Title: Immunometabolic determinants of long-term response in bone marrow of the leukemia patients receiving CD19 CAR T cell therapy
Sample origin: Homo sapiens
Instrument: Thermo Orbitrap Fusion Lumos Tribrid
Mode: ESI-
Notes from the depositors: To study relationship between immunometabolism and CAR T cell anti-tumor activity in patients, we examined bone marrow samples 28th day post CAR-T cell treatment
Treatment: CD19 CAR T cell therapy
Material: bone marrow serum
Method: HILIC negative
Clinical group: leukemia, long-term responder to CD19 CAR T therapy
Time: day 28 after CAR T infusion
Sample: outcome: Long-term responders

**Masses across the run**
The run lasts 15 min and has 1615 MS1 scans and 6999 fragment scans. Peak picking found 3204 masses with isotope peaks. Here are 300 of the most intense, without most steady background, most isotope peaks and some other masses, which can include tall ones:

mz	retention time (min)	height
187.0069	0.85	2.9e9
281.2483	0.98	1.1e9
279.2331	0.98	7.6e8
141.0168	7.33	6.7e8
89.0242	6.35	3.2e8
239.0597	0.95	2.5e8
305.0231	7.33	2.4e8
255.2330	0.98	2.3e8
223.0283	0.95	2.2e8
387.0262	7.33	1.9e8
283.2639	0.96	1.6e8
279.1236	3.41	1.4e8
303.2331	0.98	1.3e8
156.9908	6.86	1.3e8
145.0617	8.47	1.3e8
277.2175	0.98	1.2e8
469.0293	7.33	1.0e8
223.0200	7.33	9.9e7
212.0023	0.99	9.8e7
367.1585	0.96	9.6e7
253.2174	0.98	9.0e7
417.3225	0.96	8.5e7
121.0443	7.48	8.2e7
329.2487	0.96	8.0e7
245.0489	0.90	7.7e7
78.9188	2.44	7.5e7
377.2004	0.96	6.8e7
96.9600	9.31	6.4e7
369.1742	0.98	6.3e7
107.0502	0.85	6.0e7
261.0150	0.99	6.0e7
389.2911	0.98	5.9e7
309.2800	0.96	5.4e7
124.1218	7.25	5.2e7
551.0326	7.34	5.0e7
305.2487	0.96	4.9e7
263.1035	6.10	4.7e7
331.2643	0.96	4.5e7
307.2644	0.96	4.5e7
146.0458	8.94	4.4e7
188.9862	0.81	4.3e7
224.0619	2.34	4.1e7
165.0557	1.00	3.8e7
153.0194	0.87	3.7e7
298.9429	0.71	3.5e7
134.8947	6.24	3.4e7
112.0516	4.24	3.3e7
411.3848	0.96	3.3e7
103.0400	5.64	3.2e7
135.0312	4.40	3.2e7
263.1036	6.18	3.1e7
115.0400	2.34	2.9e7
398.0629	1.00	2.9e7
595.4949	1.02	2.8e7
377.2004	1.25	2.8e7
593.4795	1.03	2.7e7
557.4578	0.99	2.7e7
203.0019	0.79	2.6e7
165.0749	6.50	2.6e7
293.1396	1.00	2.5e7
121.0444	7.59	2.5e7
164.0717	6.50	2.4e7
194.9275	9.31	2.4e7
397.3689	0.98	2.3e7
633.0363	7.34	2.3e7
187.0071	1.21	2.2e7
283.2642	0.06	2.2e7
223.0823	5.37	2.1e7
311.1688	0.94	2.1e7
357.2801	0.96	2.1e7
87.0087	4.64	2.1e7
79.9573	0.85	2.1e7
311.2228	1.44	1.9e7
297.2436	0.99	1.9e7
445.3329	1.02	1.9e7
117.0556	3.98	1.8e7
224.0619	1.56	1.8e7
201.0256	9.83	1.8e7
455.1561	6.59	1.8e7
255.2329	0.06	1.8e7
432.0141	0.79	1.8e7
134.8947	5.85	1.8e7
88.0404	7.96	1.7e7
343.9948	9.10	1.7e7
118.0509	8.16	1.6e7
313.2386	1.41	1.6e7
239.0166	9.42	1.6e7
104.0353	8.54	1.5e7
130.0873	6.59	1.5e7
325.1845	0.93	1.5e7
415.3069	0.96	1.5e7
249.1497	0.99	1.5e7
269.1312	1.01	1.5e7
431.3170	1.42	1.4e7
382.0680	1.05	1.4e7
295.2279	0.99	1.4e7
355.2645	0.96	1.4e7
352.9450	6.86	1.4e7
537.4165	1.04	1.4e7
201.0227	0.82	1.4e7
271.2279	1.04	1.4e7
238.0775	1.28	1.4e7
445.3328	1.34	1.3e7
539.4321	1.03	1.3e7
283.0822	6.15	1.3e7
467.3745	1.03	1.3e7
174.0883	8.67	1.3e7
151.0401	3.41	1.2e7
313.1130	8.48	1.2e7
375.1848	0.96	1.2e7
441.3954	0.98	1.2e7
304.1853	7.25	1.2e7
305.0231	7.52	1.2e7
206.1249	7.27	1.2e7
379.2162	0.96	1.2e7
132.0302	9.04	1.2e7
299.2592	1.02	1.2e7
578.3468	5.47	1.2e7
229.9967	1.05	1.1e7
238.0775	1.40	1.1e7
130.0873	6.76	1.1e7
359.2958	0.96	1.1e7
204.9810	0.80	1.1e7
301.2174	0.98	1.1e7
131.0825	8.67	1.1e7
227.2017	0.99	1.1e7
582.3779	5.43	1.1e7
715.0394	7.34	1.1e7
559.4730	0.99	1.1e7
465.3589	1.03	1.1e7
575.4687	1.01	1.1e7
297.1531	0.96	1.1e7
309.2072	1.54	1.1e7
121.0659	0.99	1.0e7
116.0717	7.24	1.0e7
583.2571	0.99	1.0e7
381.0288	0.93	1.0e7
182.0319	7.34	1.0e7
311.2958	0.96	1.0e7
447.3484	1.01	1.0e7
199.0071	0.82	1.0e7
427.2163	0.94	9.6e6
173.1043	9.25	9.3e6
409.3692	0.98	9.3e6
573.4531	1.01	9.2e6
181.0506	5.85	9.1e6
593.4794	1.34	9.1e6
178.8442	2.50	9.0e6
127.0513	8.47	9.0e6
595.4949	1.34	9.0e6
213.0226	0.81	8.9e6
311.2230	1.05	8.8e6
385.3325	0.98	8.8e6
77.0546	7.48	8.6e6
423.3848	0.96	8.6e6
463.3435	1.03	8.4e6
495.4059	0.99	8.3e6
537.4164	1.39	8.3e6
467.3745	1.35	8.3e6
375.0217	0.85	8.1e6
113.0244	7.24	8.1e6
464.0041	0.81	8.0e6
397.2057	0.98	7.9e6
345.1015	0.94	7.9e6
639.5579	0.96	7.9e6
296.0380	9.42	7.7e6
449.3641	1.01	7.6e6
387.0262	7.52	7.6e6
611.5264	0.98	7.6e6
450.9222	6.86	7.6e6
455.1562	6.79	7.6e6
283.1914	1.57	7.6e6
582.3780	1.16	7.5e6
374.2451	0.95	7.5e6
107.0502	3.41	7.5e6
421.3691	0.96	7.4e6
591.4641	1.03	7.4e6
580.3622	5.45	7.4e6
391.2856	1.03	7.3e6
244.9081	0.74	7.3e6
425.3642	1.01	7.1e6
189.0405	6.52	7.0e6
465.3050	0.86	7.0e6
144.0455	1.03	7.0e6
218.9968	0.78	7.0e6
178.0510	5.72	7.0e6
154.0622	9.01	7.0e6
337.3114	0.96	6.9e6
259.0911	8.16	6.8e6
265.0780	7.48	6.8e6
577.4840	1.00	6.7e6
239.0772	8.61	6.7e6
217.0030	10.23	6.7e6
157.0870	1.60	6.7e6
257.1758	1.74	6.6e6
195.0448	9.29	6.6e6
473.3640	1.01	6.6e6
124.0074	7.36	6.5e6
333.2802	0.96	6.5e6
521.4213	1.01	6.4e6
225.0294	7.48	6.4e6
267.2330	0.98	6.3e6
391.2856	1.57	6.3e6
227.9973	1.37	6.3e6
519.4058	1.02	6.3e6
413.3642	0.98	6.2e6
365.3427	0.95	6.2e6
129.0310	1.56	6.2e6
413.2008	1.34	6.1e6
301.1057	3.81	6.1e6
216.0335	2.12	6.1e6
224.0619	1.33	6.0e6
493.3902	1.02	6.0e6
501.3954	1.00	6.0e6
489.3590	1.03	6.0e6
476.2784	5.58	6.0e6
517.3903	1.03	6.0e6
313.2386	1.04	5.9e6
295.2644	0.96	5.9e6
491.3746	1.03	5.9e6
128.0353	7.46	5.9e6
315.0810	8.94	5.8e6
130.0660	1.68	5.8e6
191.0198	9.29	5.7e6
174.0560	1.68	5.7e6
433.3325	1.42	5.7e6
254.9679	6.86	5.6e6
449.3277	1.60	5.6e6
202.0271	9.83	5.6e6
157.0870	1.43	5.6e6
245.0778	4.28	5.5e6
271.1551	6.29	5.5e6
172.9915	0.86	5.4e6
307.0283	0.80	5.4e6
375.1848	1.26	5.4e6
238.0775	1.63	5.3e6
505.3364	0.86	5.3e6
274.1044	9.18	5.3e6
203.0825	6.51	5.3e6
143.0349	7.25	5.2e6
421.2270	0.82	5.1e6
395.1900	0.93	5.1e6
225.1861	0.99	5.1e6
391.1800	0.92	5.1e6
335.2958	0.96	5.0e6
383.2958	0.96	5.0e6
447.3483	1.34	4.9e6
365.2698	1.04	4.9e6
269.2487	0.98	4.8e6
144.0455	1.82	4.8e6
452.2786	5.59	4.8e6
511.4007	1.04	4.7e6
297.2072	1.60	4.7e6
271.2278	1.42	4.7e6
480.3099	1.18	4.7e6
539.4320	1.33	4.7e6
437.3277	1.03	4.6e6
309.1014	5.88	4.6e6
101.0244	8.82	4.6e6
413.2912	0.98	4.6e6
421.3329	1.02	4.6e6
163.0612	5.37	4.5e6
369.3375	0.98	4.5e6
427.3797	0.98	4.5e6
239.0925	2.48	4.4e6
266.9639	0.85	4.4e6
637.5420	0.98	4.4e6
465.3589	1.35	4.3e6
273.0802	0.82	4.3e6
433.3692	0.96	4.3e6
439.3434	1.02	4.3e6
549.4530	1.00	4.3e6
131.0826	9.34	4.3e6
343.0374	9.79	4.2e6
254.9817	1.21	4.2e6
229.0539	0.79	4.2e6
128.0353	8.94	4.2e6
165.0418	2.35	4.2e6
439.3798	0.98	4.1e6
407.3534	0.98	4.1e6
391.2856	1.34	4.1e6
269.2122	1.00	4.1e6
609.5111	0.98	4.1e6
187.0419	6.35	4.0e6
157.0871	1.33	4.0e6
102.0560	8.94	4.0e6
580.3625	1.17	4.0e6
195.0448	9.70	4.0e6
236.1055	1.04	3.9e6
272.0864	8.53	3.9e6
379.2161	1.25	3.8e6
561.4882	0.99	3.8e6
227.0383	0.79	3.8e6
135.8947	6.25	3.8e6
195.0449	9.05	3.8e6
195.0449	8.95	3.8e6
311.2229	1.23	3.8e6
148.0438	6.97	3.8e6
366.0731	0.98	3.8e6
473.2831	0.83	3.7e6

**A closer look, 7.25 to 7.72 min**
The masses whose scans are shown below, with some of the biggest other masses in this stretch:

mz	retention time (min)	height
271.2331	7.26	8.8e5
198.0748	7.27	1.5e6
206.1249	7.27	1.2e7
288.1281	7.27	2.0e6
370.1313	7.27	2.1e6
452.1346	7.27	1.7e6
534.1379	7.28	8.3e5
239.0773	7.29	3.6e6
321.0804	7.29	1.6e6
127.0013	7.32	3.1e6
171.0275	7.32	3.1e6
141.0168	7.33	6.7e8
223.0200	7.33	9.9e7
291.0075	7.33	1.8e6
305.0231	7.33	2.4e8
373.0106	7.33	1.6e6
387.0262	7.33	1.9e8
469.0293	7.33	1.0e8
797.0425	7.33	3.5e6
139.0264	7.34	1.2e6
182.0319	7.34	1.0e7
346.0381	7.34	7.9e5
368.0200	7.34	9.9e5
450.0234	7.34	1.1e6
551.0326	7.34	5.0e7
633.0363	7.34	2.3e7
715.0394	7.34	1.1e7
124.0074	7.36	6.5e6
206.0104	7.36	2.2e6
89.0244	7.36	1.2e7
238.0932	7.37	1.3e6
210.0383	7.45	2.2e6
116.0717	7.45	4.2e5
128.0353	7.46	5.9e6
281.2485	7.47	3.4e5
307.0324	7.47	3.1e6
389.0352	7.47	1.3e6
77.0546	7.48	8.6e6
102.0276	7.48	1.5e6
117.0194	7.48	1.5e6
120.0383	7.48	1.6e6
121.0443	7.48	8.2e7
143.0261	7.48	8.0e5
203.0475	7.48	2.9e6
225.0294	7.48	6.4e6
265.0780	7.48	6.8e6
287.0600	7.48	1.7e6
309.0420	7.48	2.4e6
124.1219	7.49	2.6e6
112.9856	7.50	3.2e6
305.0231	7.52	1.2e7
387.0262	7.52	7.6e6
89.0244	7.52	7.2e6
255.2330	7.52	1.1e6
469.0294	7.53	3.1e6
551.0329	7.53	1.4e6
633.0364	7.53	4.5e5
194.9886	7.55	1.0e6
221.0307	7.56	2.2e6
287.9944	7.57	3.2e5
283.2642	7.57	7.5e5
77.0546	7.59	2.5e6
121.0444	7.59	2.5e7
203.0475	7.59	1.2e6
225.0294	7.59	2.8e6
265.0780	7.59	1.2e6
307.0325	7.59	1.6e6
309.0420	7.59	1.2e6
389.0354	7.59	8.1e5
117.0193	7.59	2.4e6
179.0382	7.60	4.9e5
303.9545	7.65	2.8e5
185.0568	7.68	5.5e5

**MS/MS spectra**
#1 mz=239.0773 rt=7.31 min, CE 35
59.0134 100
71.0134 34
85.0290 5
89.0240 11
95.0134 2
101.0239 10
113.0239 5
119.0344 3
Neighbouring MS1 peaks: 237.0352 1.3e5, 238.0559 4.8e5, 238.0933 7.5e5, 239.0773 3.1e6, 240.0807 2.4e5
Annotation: Composition C8H15O8-; not identified further.
Peak formulas, by exact mass:
113.0239 C5H5O3-
101.0239 C4H5O3- (C4H10O5 lost)
89.0240 C3H5O3- (C5H10O5 lost)
85.0290 C4H5O2- (C4H10O6 lost)
71.0134 C3H3O2- (C5H12O6 lost)
59.0134 C2H3O2- (C6H12O6 lost)

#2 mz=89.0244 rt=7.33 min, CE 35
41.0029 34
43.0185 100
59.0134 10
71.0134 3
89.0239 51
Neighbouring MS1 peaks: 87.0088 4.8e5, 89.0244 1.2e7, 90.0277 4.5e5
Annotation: Composition C3H5O3-; not identified further.
Peak formulas, by exact mass:
89.0239 C3H5O3- (precursor)
59.0134 C2H3O2- (CH2O lost)
43.0185 C2H3O- (CH2O2 lost)
41.0029 C2HO- (CH4O2 lost)

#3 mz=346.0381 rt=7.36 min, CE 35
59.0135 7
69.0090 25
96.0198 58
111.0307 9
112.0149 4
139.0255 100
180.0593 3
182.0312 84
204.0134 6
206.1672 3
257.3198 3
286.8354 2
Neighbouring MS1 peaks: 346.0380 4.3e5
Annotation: Tentative formulas, best first: C10H13N5O5PS-, score 0.36; C11H13ClN5O4S-, score 0.21. Fragments with one fitting formula: 96.0198 C3H2N3O-, 69.0090 C2HN2O-, 59.0135 C2H3O2-.

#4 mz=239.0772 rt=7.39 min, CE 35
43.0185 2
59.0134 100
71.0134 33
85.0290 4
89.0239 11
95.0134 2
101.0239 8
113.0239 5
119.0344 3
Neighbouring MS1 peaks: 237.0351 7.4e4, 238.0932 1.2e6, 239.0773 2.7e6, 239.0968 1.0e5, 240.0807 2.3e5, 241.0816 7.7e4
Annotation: Composition C8H15O8-; not identified further.
Peak formulas, by exact mass:
113.0239 C5H5O3-
101.0239 C4H5O3- (C4H10O5 lost)
89.0239 C3H5O3- (C5H10O5 lost)
85.0290 C4H5O2- (C4H10O6 lost)
71.0134 C3H3O2- (C5H12O6 lost)
59.0134 C2H3O2- (C6H12O6 lost)

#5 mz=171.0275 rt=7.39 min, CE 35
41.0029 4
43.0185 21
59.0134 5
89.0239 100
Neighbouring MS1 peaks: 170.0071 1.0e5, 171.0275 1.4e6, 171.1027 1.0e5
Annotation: Composition C5H8NaO5-; not identified further. Another ion of the same compound would help confirm this.
Peak formulas, by exact mass:
89.0239 C3H5O3- (C2H3NaO2 lost)
59.0134 C2H3O2- (C3H5NaO3 lost)
43.0185 C2H3O- (C3H5NaO4 lost)
41.0029 C2HO- (C3H7NaO4 lost)

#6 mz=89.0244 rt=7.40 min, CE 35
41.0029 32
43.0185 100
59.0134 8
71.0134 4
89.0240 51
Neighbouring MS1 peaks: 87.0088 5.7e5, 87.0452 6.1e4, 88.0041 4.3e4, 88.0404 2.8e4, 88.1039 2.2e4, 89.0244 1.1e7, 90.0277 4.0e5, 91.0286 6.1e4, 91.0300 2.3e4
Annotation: Composition C3H5O3-; not identified further.
Peak formulas, by exact mass:
89.0240 C3H5O3- (precursor)
59.0134 C2H3O2- (CH2O lost)
43.0185 C2H3O- (CH2O2 lost)
41.0029 C2HO- (CH4O2 lost)

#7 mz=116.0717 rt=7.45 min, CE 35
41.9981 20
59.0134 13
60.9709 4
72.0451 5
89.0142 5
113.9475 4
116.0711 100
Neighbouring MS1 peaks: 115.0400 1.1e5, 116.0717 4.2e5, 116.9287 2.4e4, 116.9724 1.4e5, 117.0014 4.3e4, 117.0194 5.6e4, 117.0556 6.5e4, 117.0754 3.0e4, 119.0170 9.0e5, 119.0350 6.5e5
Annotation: Ion C5H10NO2-, likely [M-H]- of C5H11NO2; structure open.
Peak formulas, by exact mass:
116.0711 C5H10NO2- (precursor)
72.0451 C3H6NO- (C2H4O lost)
59.0134 C2H3O2- (C3H7N lost)
41.9981 CNO- (C4H10O lost)

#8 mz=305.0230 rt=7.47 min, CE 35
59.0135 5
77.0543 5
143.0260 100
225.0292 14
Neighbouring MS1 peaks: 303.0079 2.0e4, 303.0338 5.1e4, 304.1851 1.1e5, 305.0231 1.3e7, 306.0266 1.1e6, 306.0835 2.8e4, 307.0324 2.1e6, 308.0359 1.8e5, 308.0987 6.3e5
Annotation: Likely salt cluster ion: C8H12O8Na3-. This scan alone may not settle the call.

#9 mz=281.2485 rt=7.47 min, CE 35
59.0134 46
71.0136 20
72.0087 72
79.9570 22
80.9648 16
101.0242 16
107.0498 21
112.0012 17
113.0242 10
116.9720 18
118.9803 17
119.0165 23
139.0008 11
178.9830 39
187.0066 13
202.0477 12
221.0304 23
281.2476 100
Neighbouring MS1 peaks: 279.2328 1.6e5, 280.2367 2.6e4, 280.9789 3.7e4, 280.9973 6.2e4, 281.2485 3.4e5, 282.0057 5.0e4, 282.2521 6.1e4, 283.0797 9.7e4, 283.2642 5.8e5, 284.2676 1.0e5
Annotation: Composition C18H33O2-; not identified further. This scan alone may not settle the call. Some main peaks are unassigned, so the spectrum may be mixed.

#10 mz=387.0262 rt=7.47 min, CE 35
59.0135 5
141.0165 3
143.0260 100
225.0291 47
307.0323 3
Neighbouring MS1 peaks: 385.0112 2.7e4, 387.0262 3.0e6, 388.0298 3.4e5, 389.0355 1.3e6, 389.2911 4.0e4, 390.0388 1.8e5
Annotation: Likely salt cluster ion: C10H15O10Na4-. This scan alone may not settle the call.

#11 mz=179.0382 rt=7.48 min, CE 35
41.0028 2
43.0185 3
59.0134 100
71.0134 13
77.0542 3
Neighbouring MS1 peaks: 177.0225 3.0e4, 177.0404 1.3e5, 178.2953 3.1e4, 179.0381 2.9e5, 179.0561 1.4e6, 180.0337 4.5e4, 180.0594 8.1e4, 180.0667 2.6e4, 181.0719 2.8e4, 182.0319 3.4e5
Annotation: Ion C6H11O4S-, likely [M-H]- of C6H12O4S; structure open. Likely class: Organooxygen compounds.
Peak formulas, by exact mass:
71.0134 C3H3O2- (C3H8O2S lost)
59.0134 C2H3O2- (C4H8O2S lost)

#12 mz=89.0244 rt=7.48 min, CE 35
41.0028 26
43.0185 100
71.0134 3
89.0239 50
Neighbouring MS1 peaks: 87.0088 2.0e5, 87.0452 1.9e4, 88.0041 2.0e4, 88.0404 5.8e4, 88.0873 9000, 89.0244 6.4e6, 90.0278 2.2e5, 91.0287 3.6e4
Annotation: Composition C3H5O3-; not identified further.
Peak formulas, by exact mass:
89.0239 C3H5O3- (precursor)
43.0185 C2H3O- (CH2O2 lost)
41.0028 C2HO- (CH4O2 lost)

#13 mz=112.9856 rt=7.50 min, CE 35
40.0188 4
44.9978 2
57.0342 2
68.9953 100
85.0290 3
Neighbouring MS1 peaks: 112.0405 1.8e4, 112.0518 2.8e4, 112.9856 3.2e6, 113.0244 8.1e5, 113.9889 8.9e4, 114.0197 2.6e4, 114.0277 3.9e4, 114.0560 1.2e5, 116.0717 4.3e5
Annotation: Tentatively Trifluoroacetic acid, O=C(O)C(F)(F)F or a related isomer (C2HF3O2, [M-H]-). Likely class: Carboxylic acids and derivatives.
Candidates for C2HF3O2 [M-H]-, with the chance of each:
Trifluoroacetic acid, O=C(O)C(F)(F)F (49%)
none of these (51%)
Peak formulas, by exact mass:
68.9953 CF3- (CO2 lost)

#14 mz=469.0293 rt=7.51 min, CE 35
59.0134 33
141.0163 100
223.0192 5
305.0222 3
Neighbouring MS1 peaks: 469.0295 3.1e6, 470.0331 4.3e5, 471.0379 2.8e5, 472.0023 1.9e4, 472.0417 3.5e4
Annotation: Likely salt cluster ion: C12H18O12Na5-.

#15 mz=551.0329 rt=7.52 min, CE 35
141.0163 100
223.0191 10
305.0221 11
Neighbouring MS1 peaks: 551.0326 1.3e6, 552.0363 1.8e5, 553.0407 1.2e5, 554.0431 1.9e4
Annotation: Likely salt cluster ion: C14H21O14Na6-.

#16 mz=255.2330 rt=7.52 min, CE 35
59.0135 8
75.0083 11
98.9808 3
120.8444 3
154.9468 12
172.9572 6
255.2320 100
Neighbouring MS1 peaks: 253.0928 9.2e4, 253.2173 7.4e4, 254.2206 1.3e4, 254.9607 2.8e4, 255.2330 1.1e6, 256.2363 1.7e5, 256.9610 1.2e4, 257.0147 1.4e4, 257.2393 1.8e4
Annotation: Ion C16H31O2-, likely [M-H]- of C16H32O2; structure open.

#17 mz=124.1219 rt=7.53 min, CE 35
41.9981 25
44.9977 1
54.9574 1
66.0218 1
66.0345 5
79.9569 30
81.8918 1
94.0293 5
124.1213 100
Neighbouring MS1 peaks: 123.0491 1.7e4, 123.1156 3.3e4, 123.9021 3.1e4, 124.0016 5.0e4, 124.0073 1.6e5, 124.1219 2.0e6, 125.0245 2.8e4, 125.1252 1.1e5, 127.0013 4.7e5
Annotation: Likely inorganic or metal-containing ion. This scan alone may not settle the call.

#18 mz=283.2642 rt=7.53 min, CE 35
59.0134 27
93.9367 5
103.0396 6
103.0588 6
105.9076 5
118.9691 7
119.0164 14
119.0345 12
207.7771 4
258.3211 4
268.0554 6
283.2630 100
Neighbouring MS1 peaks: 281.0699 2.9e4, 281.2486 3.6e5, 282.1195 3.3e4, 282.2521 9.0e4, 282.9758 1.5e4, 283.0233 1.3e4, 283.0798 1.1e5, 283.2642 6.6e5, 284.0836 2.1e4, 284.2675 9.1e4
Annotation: Ion C18H35O2-, likely [M-H]- of C18H36O2; structure open.

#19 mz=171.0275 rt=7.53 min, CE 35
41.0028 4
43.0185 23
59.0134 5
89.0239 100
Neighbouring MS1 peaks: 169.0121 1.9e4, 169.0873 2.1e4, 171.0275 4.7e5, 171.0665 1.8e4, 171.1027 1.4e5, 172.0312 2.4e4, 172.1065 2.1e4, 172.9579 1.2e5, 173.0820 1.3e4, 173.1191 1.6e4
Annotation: [M-H+HCOONa]- of C4H8O3; best candidate, uncertain: 3-hydroxybutyric acid, CC(O)CC(=O)O. Another ion of the same compound would help confirm this.
Peak formulas, by exact mass:
89.0239 C3H5O3- (C2H3NaO2 lost)
59.0134 C2H3O2- (C3H5NaO3 lost)
43.0185 C2H3O- (C3H5NaO4 lost)
41.0028 C2HO- (C3H7NaO4 lost)

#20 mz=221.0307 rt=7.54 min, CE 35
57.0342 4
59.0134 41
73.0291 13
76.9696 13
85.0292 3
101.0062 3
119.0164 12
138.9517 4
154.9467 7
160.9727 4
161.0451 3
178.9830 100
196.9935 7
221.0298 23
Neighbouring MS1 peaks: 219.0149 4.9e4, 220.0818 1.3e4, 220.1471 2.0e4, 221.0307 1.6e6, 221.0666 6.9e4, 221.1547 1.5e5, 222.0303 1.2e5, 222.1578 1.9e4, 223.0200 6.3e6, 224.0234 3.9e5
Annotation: Tentative formulas, best first: C8H13O3S2-, score 0.34. Precursor loses C3H6 to 178.9830. Fragments with one fitting formula: 73.0291 C3H5O2-, 59.0134 C2H3O2-.

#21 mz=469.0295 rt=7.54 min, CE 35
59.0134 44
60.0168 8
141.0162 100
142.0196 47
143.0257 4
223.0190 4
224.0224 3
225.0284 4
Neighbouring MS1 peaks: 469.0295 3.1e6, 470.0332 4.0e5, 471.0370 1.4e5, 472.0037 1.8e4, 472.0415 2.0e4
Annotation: Likely salt cluster ion: C12H18O12Na5-.

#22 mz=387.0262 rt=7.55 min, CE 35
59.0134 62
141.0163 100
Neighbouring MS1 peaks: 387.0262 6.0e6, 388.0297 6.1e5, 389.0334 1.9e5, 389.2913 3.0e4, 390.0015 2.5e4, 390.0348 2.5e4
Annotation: Likely salt cluster ion: C10H15O10Na4-.

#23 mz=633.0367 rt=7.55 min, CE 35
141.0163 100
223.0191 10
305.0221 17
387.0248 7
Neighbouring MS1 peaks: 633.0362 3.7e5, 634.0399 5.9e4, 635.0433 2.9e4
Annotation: Likely salt cluster ion: C16H24O16Na7-.

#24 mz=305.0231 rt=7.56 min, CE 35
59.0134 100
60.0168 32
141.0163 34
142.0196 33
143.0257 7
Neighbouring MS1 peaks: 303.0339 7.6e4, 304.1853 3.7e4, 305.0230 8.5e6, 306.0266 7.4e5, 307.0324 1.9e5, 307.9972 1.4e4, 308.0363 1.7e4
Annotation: Likely salt cluster ion: C8H12O8Na3-.

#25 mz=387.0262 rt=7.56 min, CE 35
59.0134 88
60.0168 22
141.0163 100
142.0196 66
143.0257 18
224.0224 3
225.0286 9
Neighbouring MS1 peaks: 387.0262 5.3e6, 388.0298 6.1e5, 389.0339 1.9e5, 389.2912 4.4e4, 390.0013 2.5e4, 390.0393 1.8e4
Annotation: Likely salt cluster ion: C10H15O10Na4-.

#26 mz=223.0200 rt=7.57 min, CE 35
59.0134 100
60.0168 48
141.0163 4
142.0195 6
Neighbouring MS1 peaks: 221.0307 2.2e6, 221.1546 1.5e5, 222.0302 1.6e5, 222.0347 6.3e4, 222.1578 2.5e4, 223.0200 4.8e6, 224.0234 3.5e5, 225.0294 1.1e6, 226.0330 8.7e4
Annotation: Likely salt cluster ion: C6H9O6Na2-.

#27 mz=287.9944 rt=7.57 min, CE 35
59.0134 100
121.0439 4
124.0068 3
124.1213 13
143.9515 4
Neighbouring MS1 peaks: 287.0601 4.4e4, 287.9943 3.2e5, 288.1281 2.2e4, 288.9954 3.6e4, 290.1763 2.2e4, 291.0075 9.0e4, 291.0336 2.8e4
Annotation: Tentative formulas, best first: C8H8N3O5P2-, score 0.40. Fragments with one fitting formula: 59.0134 C2H3O2-.

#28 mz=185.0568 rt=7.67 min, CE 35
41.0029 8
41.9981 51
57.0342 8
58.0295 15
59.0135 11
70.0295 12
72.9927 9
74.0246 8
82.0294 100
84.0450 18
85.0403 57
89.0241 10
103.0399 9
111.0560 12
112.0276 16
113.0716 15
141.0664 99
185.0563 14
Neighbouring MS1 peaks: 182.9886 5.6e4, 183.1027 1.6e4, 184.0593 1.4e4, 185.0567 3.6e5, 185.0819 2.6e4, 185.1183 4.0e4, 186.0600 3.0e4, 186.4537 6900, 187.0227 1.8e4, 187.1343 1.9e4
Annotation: Tentatively Pyroglutamylglycine, O=C(O)CNC(=O)C1CCC(O)=N1 or a related isomer (C7H10N2O4, [M-H]-).
Candidates for C7H10N2O4 [M-H]-, with the chance of each:
Pyroglutamylglycine, O=C(O)CNC(=O)C1CCC(O)=N1 (30%)
none of these (70%)
Peak formulas, by exact mass:
185.0563 C7H9N2O4- (precursor)
141.0664 C6H9N2O2- (CO2 lost)
113.0716 C5H9N2O- (C2O3 lost)
112.0276 C4H4N2O2-•
111.0560 C5H7N2O- (C2H2O3 lost)
103.0399 C4H7O3- (C3H2N2O lost)
89.0241 C3H5O3- (C4H4N2O lost)
85.0403 C3H5N2O- (C4H4O3 lost)
84.0450 C4H6NO- (C3H3NO3 lost)
82.0294 C4H4NO- (C3H5NO3 lost)
74.0246 C2H4NO2- (C5H5NO2 lost)
72.9927 C2HO3- (C5H8N2O lost)
70.0295 C3H4NO- (C4H5NO3 lost)
59.0135 C2H3O2- (C5H6N2O2 lost)
58.0295 C2H4NO- (C5H5NO3 lost)
57.0342 C3H5O- (C4H4N2O3 lost)
41.9981 CNO- (C6H9NO3 lost)
41.0029 C2HO- (C5H8N2O3 lost)

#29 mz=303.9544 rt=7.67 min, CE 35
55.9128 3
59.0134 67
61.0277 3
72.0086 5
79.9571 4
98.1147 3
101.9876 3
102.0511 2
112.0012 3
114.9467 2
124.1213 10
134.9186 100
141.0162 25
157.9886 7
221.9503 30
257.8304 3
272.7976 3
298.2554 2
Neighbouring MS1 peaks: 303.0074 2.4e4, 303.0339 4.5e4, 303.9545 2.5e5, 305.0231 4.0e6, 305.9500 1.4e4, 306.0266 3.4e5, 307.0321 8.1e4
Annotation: Fragments with one fitting formula: 72.0086 C2H2NO2-, 59.0134 C2H3O2-.

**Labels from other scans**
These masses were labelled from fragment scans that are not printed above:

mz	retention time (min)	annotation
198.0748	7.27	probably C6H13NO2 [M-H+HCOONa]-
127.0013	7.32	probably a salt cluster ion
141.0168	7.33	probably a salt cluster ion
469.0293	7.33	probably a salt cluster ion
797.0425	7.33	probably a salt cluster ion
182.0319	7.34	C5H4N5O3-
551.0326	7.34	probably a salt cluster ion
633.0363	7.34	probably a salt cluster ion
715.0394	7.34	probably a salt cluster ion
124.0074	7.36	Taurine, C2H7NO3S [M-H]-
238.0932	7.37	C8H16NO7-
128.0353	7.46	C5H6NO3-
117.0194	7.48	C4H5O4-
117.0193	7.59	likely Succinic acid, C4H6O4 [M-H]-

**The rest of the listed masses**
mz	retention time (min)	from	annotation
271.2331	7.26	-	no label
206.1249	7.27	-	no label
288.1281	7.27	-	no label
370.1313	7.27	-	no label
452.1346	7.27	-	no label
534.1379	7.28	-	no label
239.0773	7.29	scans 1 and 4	C8H15O8-
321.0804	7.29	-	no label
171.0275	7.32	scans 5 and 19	tentatively 3-hydroxybutyric acid, C4H8O3 [M-H+HCOONa]-
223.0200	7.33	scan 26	probably a salt cluster ion
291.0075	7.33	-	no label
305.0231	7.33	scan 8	probably a salt cluster ion
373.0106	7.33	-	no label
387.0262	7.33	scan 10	probably a salt cluster ion
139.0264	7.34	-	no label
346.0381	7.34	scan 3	no label
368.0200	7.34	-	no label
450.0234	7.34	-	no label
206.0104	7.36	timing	probably [M-H+CH3COONa]- of the molecule that gives 124.0074 (Taurine)
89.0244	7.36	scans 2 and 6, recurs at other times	C3H5O3- (perhaps background, or a peak's tail)
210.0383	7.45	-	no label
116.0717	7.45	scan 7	probably C5H11NO2 [M-H]-
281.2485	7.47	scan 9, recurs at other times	probably C18H33O2- (the spectrum may be mixed) (perhaps background, or a peak's tail)
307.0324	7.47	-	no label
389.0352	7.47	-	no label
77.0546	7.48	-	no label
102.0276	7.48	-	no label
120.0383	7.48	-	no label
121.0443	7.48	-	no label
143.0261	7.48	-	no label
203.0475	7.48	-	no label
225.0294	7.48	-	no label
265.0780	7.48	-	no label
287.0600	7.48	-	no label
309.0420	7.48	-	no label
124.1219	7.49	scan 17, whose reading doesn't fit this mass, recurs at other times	no label (perhaps background, or a peak's tail)
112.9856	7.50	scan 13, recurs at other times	tentatively Trifluoroacetic acid or an isomer, C2HF3O2 [M-H]-, usually a lab contaminant (perhaps background, or a peak's tail)
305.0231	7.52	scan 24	probably a salt cluster ion
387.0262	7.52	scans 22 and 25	probably a salt cluster ion
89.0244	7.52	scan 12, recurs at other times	C3H5O3- (perhaps background, or a peak's tail)
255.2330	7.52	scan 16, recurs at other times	probably C16H32O2 [M-H]- (perhaps background, or a peak's tail)
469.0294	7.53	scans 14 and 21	probably a salt cluster ion
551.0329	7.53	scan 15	probably a salt cluster ion
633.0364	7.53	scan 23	probably a salt cluster ion
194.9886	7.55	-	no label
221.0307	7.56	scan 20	no label
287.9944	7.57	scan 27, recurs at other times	no label (perhaps background, or a peak's tail)
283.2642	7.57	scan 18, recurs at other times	probably C18H36O2 [M-H]- (perhaps background, or a peak's tail)
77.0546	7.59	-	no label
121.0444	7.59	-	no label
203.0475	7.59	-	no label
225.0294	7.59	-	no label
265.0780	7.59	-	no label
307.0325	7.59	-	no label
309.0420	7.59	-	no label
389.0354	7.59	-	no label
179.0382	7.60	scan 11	probably C6H12O4S [M-H]-
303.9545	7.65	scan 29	no label
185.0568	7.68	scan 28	tentatively Pyroglutamylglycine or an isomer, C7H10N2O4 [M-H]-

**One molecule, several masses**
- At 7.36 min, 2 masses probably come from one molecule, Taurine (C2H7NO3S): 124.0074 [M-H]- and 206.0104 [M-H+CH3COONa]-.